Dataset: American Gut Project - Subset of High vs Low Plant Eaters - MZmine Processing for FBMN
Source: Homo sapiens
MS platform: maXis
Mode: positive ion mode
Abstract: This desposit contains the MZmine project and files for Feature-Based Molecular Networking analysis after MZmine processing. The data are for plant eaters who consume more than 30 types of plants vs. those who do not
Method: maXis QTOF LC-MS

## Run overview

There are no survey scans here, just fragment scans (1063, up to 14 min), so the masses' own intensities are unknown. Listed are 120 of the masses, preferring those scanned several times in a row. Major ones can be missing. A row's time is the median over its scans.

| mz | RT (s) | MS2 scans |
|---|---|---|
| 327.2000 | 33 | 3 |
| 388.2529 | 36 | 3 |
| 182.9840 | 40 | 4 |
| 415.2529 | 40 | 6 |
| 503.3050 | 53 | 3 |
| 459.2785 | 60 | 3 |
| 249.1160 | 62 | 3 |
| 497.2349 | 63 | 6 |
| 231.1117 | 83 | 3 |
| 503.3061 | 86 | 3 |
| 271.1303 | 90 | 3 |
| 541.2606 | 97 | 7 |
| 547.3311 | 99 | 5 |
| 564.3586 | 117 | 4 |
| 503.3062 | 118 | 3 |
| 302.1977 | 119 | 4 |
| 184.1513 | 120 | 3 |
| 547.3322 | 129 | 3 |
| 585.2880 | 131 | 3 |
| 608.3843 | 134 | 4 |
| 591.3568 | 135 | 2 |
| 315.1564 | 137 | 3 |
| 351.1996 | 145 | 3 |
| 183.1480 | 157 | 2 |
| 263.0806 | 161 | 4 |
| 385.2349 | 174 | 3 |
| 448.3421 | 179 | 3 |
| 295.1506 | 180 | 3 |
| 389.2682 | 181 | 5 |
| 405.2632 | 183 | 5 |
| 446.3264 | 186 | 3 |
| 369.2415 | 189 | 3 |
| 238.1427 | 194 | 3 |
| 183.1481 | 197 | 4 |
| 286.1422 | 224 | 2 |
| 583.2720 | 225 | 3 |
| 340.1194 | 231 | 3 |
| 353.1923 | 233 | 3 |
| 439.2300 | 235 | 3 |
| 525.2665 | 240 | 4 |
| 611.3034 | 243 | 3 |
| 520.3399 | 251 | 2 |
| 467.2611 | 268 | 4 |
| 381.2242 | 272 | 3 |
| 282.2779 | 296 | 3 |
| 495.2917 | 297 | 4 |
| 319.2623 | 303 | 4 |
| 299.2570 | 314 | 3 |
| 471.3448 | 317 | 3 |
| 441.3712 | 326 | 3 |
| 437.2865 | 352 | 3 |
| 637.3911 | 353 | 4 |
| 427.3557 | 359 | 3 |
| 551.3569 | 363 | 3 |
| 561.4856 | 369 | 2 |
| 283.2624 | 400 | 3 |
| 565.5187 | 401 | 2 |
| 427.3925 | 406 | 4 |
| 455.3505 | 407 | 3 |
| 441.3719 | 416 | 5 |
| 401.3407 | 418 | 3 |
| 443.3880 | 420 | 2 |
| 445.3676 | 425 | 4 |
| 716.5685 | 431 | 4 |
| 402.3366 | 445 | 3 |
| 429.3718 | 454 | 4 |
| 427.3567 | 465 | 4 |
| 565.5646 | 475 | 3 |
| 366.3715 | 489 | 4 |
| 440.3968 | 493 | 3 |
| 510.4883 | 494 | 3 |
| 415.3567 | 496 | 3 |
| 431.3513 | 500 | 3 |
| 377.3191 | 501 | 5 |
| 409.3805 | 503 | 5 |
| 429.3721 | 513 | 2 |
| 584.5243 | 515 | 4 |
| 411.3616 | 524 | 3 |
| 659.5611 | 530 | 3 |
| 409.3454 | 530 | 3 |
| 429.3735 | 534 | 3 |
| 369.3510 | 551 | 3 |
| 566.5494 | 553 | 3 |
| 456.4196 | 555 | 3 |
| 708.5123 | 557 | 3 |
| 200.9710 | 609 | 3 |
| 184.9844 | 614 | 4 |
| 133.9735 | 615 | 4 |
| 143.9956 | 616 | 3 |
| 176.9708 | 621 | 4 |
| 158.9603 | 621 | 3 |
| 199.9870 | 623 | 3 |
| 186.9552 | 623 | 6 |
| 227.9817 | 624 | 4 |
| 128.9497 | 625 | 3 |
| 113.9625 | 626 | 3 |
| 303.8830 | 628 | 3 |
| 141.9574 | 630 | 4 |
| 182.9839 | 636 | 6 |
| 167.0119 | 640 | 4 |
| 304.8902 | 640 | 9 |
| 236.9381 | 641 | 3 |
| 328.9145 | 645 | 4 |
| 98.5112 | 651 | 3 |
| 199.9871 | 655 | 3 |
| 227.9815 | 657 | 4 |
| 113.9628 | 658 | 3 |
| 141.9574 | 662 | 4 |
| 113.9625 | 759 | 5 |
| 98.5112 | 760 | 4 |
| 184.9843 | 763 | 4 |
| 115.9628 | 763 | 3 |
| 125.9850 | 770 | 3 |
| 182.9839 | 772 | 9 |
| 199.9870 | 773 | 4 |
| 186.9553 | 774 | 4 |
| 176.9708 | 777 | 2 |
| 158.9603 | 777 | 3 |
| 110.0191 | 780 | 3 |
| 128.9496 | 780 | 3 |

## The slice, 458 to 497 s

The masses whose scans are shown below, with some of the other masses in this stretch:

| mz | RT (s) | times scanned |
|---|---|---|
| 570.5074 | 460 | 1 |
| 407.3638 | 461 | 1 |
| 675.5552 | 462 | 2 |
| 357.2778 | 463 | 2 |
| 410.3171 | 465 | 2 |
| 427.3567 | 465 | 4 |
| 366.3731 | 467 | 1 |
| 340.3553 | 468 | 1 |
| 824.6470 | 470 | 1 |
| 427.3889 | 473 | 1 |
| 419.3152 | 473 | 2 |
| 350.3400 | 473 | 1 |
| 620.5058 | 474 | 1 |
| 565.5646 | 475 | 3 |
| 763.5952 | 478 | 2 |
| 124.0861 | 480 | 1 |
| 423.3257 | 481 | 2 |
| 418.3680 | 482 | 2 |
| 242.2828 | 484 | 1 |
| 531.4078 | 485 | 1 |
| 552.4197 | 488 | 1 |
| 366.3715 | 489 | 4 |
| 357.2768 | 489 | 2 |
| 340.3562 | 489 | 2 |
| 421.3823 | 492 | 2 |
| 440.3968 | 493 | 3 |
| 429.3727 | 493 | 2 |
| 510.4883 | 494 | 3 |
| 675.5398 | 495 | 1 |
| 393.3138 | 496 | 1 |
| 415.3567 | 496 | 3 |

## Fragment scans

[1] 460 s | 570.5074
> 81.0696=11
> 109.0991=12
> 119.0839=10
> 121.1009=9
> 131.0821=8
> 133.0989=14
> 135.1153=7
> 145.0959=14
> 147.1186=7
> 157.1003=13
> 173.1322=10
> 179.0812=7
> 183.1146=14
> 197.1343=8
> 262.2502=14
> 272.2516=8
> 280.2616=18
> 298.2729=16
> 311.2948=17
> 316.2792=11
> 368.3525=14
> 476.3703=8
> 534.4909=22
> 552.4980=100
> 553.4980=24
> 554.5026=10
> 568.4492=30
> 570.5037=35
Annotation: Best ion formula, uncertain: C34H68NO5+. (p = 0.84).
Annotated peaks: 81.0696 C6H9+ | 109.0991 C8H13+ | 119.0839 C9H11+ | 121.1009 C9H13+ | 133.0989 C10H13+ | 135.1153 C10H15+ | 157.1003 C12H13+ | 173.1322 C13H17+ | 183.1146 C14H15+ | 262.2502 C18H32N+ | 280.2616 C18H34NO+ | 298.2729 C18H36NO2+ | 311.2948 C20H39O2+ | 368.3525 C23H46NO2+ | 552.4980 C34H66NO4+ (H2O lost) | 570.5037 C34H68NO5+ (precursor)

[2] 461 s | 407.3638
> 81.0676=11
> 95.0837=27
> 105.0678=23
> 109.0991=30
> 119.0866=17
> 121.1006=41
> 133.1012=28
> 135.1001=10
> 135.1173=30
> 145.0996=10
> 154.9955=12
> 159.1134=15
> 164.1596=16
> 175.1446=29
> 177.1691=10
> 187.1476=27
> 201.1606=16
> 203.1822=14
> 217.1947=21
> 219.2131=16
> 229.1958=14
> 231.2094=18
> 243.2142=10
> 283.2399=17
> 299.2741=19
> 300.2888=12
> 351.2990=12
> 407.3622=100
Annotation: Best ion formula, uncertain: C30H47+.

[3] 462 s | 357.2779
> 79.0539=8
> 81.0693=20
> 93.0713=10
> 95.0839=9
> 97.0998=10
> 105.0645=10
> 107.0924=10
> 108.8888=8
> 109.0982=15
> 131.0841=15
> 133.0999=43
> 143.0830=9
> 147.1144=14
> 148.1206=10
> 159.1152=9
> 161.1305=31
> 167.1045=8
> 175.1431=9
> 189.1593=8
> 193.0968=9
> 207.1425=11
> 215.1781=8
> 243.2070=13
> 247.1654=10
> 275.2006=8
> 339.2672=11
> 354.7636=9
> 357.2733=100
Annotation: The ion is C24H37O2+. May be an in-source fragment. (p = 0.99).
Annotated peaks: 79.0539 C6H7+ | 81.0693 C6H9+ | 95.0839 C7H11+ | 97.0998 C7H13+ | 131.0841 C10H11+ | 133.0999 C10H13+ | 143.0830 C11H11+ | 147.1144 C11H15+ | 159.1152 C12H15+ | 161.1305 C12H17+ | 167.1045 C10H15O2+ | 215.1781 C16H23+ | 243.2070 C18H27+ | 247.1654 C16H23O2+ | 275.2006 C18H27O2+ (C6H10 lost) | 339.2672 C24H35O+ (H2O lost) | 357.2733 C24H37O2+ (precursor)

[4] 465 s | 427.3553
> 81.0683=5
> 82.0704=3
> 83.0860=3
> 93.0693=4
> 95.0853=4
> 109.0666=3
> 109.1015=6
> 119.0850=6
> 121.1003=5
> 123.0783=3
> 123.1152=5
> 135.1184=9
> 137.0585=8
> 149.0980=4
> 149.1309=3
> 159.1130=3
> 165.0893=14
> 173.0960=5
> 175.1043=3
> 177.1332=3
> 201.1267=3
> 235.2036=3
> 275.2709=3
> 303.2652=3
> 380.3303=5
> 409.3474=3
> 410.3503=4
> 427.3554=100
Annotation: Ion C29H47O2+, likely [M+H]+ of C29H46O2; structure open. (p = 0.70).
Candidates for C29H46O2 [M+H]+, with the chance of each: Stigmast-4-ene-3,6-dione, CCC(CCC(C)C1CCC2C3CC(=O)C4=CC(=O)CCC4(C)C3CCC12C)C(C)C: 0.18 | Stigmast-5-ene-3,7-dione, CCC(CCC(C)C1CCC2C3C(=O)C=C4CC(=O)CCC4(C)C3CCC12C)C(C)C: 0.05 | CC(=O)C1CC2(C)C(=CC1=O)CCC1C2CCC2(C)C(C(C)CCCC(C)C)CCC12: 0.05 | CCC(CCC(C)C1CCC2(C)C1CCC1C2CC(=O)C2=CC(=O)CCC21C)C(C)C: 0.04 | none of these: 0.68
Annotated peaks: 81.0683 C6H9+ | 83.0860 C6H11+ | 93.0693 C7H9+ | 95.0853 C7H11+ | 109.1015 C8H13+ | 119.0850 C9H11+ | 121.1003 C9H13+ | 123.0783 C8H11O+ | 123.1152 C9H15+ | 137.0585 C8H9O2+ | 149.1309 C11H17+ | 165.0893 C10H13O2+ | 173.0960 C12H13O+ | 201.1267 C14H17O+ | 235.2036 C16H27O+ | 275.2709 C20H35+ | 303.2652 C21H35O+ | 427.3554 C29H47O2+ (precursor)

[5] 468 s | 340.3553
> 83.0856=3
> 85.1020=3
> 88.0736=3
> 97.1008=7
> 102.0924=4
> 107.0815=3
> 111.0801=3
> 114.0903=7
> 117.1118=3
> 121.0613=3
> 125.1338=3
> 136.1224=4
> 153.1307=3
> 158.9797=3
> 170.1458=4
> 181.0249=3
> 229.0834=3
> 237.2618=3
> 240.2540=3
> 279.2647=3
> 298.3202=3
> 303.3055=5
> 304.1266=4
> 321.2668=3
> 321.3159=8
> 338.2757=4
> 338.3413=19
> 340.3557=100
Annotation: Small ions: 117.1118 C4H13N4+, 97.1008 C7H13+, 83.0856 C6H11+.

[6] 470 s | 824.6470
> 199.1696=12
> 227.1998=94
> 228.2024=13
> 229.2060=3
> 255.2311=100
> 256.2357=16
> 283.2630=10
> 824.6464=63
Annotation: Ion C44H90NO12+, likely [M+NH4]+ of C44H86O12; structure open. (p = 0.94). Class: Glycerolipids.
Candidates for C44H86O12 [M+NH4]+, with the chance of each: CCCCCCCCCCCCCC(=O)OCCOCCOCCOCCOCCOCCOCCOCCOCCOC(=O)CCCCCCCCCCC (in silico): 0.21 | none of these: 0.79
Annotated peaks: 227.1998 C14H27O2+ | 255.2311 C16H31O2+ | 283.2630 C18H35O2+ | 824.6464 C44H90NO12+ (precursor)

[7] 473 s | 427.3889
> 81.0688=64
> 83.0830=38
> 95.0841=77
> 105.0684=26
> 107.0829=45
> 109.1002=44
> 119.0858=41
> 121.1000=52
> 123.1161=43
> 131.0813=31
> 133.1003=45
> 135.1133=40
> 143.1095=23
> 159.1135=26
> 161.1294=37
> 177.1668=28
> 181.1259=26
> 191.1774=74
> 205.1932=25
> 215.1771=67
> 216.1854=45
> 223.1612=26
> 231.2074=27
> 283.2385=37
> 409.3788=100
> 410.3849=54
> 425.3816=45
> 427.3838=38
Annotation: Best ion formula, uncertain: C30H51O+. (p = 0.84).
Annotated peaks: 81.0688 C6H9+ | 95.0841 C7H11+ | 105.0684 C8H9+ | 109.1002 C8H13+ | 119.0858 C9H11+ | 121.1000 C9H13+ | 123.1161 C9H15+ | 133.1003 C10H13+ | 191.1774 C14H23+ | 205.1932 C15H25+ | 215.1771 C16H23+ | 231.2074 C17H27+ | 283.2385 C21H31+ | 409.3788 C30H49+ (H2O lost)

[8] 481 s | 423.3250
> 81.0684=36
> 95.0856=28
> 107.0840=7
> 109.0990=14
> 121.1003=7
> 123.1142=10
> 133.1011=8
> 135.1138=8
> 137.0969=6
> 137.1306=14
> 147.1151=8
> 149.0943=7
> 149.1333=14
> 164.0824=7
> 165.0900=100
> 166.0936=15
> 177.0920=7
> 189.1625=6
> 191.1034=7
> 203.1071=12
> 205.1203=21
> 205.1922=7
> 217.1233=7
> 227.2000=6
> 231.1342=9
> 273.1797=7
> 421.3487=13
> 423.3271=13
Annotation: The ion is C29H43O2+. (p = 1.00). Class: Prenol lipids.
Annotated peaks: 81.0684 C6H9+ | 95.0856 C7H11+ | 107.0840 C8H11+ | 109.0990 C8H13+ | 121.1003 C9H13+ | 133.1011 C10H13+ | 137.1306 C10H17+ | 147.1151 C11H15+ | 149.0943 C10H13O+ | 165.0900 C10H13O2+ | 189.1625 C14H21+ | 205.1203 C13H17O2+ | 205.1922 C15H25+ | 227.2000 C14H27O2+ | 231.1342 C15H19O2+ | 423.3271 C29H43O2+ (precursor)

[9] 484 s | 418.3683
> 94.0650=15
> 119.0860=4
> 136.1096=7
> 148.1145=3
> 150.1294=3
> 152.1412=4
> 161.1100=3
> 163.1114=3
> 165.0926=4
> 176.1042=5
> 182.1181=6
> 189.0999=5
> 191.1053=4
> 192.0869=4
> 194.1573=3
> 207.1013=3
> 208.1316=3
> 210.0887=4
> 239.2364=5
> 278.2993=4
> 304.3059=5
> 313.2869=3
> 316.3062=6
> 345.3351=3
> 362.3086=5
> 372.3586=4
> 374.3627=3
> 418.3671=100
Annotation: Best ion formula, uncertain: C27H48NO2+. This scan alone may not settle the call.

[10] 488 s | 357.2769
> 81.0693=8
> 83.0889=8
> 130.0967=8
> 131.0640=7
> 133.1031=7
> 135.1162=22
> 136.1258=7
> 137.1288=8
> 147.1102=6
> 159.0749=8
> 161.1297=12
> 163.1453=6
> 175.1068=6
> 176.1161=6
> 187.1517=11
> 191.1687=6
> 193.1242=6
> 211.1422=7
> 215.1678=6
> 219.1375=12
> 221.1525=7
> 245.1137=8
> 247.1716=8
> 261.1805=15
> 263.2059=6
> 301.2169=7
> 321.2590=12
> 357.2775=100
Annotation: Best ion formula, uncertain: C24H37O2+.

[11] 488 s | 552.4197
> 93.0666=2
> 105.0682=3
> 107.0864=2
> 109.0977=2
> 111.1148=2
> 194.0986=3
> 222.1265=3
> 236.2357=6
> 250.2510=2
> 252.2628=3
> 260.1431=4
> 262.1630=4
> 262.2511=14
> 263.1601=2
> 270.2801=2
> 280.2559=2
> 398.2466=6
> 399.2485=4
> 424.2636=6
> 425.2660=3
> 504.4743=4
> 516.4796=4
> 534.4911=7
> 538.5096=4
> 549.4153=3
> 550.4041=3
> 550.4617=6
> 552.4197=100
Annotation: Small ions: 111.1148 C8H15+.

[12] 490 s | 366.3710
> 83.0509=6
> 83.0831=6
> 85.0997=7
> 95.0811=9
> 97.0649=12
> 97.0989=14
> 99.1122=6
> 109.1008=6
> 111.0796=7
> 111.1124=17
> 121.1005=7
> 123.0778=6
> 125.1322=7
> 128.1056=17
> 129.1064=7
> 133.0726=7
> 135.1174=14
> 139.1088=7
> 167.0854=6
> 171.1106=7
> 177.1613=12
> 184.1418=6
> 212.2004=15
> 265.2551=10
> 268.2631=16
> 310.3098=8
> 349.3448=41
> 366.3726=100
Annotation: Likely the lipid FA 24:1 amide (C24H47NO, [M+H]+).

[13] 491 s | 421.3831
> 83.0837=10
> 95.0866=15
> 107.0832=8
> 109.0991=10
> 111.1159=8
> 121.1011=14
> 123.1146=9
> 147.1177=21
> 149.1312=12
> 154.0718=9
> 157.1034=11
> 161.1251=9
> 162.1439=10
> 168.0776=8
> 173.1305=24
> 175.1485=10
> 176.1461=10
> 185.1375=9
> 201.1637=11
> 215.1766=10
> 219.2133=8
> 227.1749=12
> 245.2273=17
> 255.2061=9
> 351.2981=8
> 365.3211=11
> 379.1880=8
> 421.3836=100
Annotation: Losses from the precursor: C4H8 to 365.3211. Small ions: 149.1312 C11H17+, 121.1011 C9H13+, 111.1159 C8H15+, 83.0837 C6H11+.

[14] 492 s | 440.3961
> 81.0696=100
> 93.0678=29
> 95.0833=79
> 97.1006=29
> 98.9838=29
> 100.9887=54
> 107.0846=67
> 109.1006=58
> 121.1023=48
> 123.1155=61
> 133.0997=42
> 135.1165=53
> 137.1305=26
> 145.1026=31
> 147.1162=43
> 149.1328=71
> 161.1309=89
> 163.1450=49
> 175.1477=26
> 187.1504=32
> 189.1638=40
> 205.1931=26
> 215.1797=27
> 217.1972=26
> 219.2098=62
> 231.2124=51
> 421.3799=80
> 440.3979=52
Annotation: Small ions: 147.1162 C11H15+, 135.1165 C10H15+, 109.1006 C8H13+, 107.0846 C8H11+, 97.1006 C7H13+, 81.0696 C6H9+.

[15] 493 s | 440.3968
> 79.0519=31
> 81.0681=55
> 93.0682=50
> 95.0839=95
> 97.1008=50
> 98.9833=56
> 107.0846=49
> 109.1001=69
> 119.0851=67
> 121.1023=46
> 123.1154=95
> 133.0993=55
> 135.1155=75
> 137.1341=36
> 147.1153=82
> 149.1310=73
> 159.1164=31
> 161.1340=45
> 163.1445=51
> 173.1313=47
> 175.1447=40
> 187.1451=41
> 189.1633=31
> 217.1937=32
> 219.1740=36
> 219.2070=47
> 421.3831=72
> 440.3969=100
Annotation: Formula candidates: C29H50N3+ 0.16. Small ions: 173.1313 C13H17+, 159.1164 C12H15+, 119.0851 C9H11+, 109.1001 C8H13+, 107.0846 C8H11+, 97.1008 C7H13+.

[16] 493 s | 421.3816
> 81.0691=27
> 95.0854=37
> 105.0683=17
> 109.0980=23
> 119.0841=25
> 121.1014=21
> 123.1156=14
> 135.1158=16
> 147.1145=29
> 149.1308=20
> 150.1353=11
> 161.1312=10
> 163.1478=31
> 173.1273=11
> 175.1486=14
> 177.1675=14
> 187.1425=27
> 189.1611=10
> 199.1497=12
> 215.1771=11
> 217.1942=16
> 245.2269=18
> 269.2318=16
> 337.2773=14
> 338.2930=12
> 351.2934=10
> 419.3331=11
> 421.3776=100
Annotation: Best ion formula, uncertain: C31H49+. (p = 0.53).
Annotated peaks: 81.0691 C6H9+ | 95.0854 C7H11+ | 105.0683 C8H9+ | 119.0841 C9H11+ | 121.1014 C9H13+ | 123.1156 C9H15+ | 135.1158 C10H15+ | 147.1145 C11H15+ | 149.1308 C11H17+ | 161.1312 C12H17+ | 163.1478 C12H19+ | 189.1611 C14H21+ | 215.1771 C16H23+ | 217.1942 C16H25+ | 421.3776 C31H49+ (precursor)

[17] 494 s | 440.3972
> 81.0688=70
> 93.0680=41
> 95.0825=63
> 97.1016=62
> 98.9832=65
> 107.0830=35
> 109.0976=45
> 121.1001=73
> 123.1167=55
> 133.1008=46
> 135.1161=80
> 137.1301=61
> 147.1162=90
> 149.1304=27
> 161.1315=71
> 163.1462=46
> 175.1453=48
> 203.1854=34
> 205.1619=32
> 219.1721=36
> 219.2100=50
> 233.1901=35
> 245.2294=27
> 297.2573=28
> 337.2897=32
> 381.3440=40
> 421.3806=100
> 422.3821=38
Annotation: Small ions: 161.1315 C12H17+, 147.1162 C11H15+, 135.1161 C10H15+, 133.1008 C10H13+, 123.1167 C9H15+, 121.1001 C9H13+, 97.1016 C7H13+.

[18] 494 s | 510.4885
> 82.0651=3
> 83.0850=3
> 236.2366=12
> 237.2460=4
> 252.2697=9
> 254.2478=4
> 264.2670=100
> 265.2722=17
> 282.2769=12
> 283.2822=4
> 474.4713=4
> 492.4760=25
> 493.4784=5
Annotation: Fragments are those of a ceramide. Mass fits Cer 18:1;O2/14:0, C32H63NO3, as [M+H]+. Double-bond positions are not determined.
Annotated peaks: 236.2366 C16H30N+ | 264.2670 C18H34N+ | 282.2769 C18H36NO+ | 492.4760 C32H62NO2+ (H2O lost)

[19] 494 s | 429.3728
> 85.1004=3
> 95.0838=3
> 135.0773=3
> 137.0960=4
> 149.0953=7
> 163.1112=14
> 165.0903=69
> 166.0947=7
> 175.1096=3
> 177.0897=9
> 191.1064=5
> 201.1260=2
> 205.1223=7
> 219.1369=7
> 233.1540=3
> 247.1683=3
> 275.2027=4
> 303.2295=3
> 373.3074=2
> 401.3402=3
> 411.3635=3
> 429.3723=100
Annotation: The ion is C29H49O2+. (p = 0.99). Class: Prenol lipids.
Annotated peaks: 85.1004 C6H13+ | 95.0838 C7H11+ | 137.0960 C9H13O+ | 149.0953 C10H13O+ | 163.1112 C11H15O+ | 165.0903 C10H13O2+ | 175.1096 C12H15O+ | 177.0897 C11H13O2+ | 191.1064 C12H15O2+ | 205.1223 C13H17O2+ | 219.1369 C14H19O2+ | 303.2295 C20H31O2+ | 401.3402 C27H45O2+ (C2H4 lost) | 429.3723 C29H49O2+ (precursor)

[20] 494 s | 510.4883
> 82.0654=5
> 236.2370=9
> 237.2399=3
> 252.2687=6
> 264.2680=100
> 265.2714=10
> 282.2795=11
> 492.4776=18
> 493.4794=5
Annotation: ceramide; Cer 18:1;O2/14:0; C32H63NO3; [M+H]+. Double-bond positions are not determined.
Annotated peaks: 82.0654 C5H8N+ | 236.2370 C16H30N+ | 252.2687 C17H34N+ | 264.2680 C18H34N+ | 492.4776 C32H62NO2+ (H2O lost)

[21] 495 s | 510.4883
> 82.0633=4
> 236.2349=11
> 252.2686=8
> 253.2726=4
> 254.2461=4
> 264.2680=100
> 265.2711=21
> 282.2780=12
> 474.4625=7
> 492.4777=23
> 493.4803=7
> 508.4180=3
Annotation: ceramide; Cer 18:1;O2/14:0; C32H63NO3; [M+H]+. Double-bond positions are not determined.
Annotated peaks: 82.0633 C5H8N+ | 236.2349 C16H30N+ | 252.2686 C17H34N+ | 264.2680 C18H34N+ | 282.2780 C18H36NO+ | 474.4625 C32H60NO+ (2 H2O lost) | 492.4777 C32H62NO2+ (H2O lost)

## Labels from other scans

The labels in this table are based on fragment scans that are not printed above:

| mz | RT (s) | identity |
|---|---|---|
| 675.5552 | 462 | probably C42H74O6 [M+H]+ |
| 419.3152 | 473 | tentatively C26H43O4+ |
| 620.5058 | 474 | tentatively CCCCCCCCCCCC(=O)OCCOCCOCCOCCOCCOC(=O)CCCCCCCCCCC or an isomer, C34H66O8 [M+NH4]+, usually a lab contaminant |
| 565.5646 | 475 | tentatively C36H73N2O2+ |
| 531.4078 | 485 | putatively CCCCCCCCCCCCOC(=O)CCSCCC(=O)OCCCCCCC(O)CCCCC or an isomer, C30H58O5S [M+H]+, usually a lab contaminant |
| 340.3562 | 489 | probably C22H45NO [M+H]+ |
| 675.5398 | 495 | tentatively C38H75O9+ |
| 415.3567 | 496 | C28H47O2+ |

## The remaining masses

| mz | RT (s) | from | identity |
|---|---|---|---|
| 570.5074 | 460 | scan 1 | tentatively C34H68NO5+ |
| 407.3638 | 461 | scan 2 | tentatively C30H47+ |
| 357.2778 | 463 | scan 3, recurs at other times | C24H37O2+ (perhaps background, or a peak's tail) |
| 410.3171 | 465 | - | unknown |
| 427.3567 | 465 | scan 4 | probably C29H46O2 [M+H]+ |
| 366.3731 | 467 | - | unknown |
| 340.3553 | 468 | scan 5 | unknown |
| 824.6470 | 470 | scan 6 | probably C44H86O12 [M+NH4]+ |
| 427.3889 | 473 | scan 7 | tentatively C30H51O+ |
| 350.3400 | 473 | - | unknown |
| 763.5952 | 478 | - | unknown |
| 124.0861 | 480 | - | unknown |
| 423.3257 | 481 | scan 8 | C29H43O2+ |
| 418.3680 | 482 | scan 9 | tentatively C27H48NO2+ |
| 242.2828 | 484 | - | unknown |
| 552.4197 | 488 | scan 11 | unknown |
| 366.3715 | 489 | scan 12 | likely FA 24:1 amide, C24H47NO [M+H]+, usually a lab contaminant |
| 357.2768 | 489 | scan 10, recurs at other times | tentatively C24H37O2+ (perhaps background, or a peak's tail) |
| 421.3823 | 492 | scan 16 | tentatively C31H49+ |
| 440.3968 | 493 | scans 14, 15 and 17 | unknown |
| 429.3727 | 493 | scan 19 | C29H49O2+ |
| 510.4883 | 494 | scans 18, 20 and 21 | Cer 18:1;O2/14:0, C32H63NO3 [M+H]+ |
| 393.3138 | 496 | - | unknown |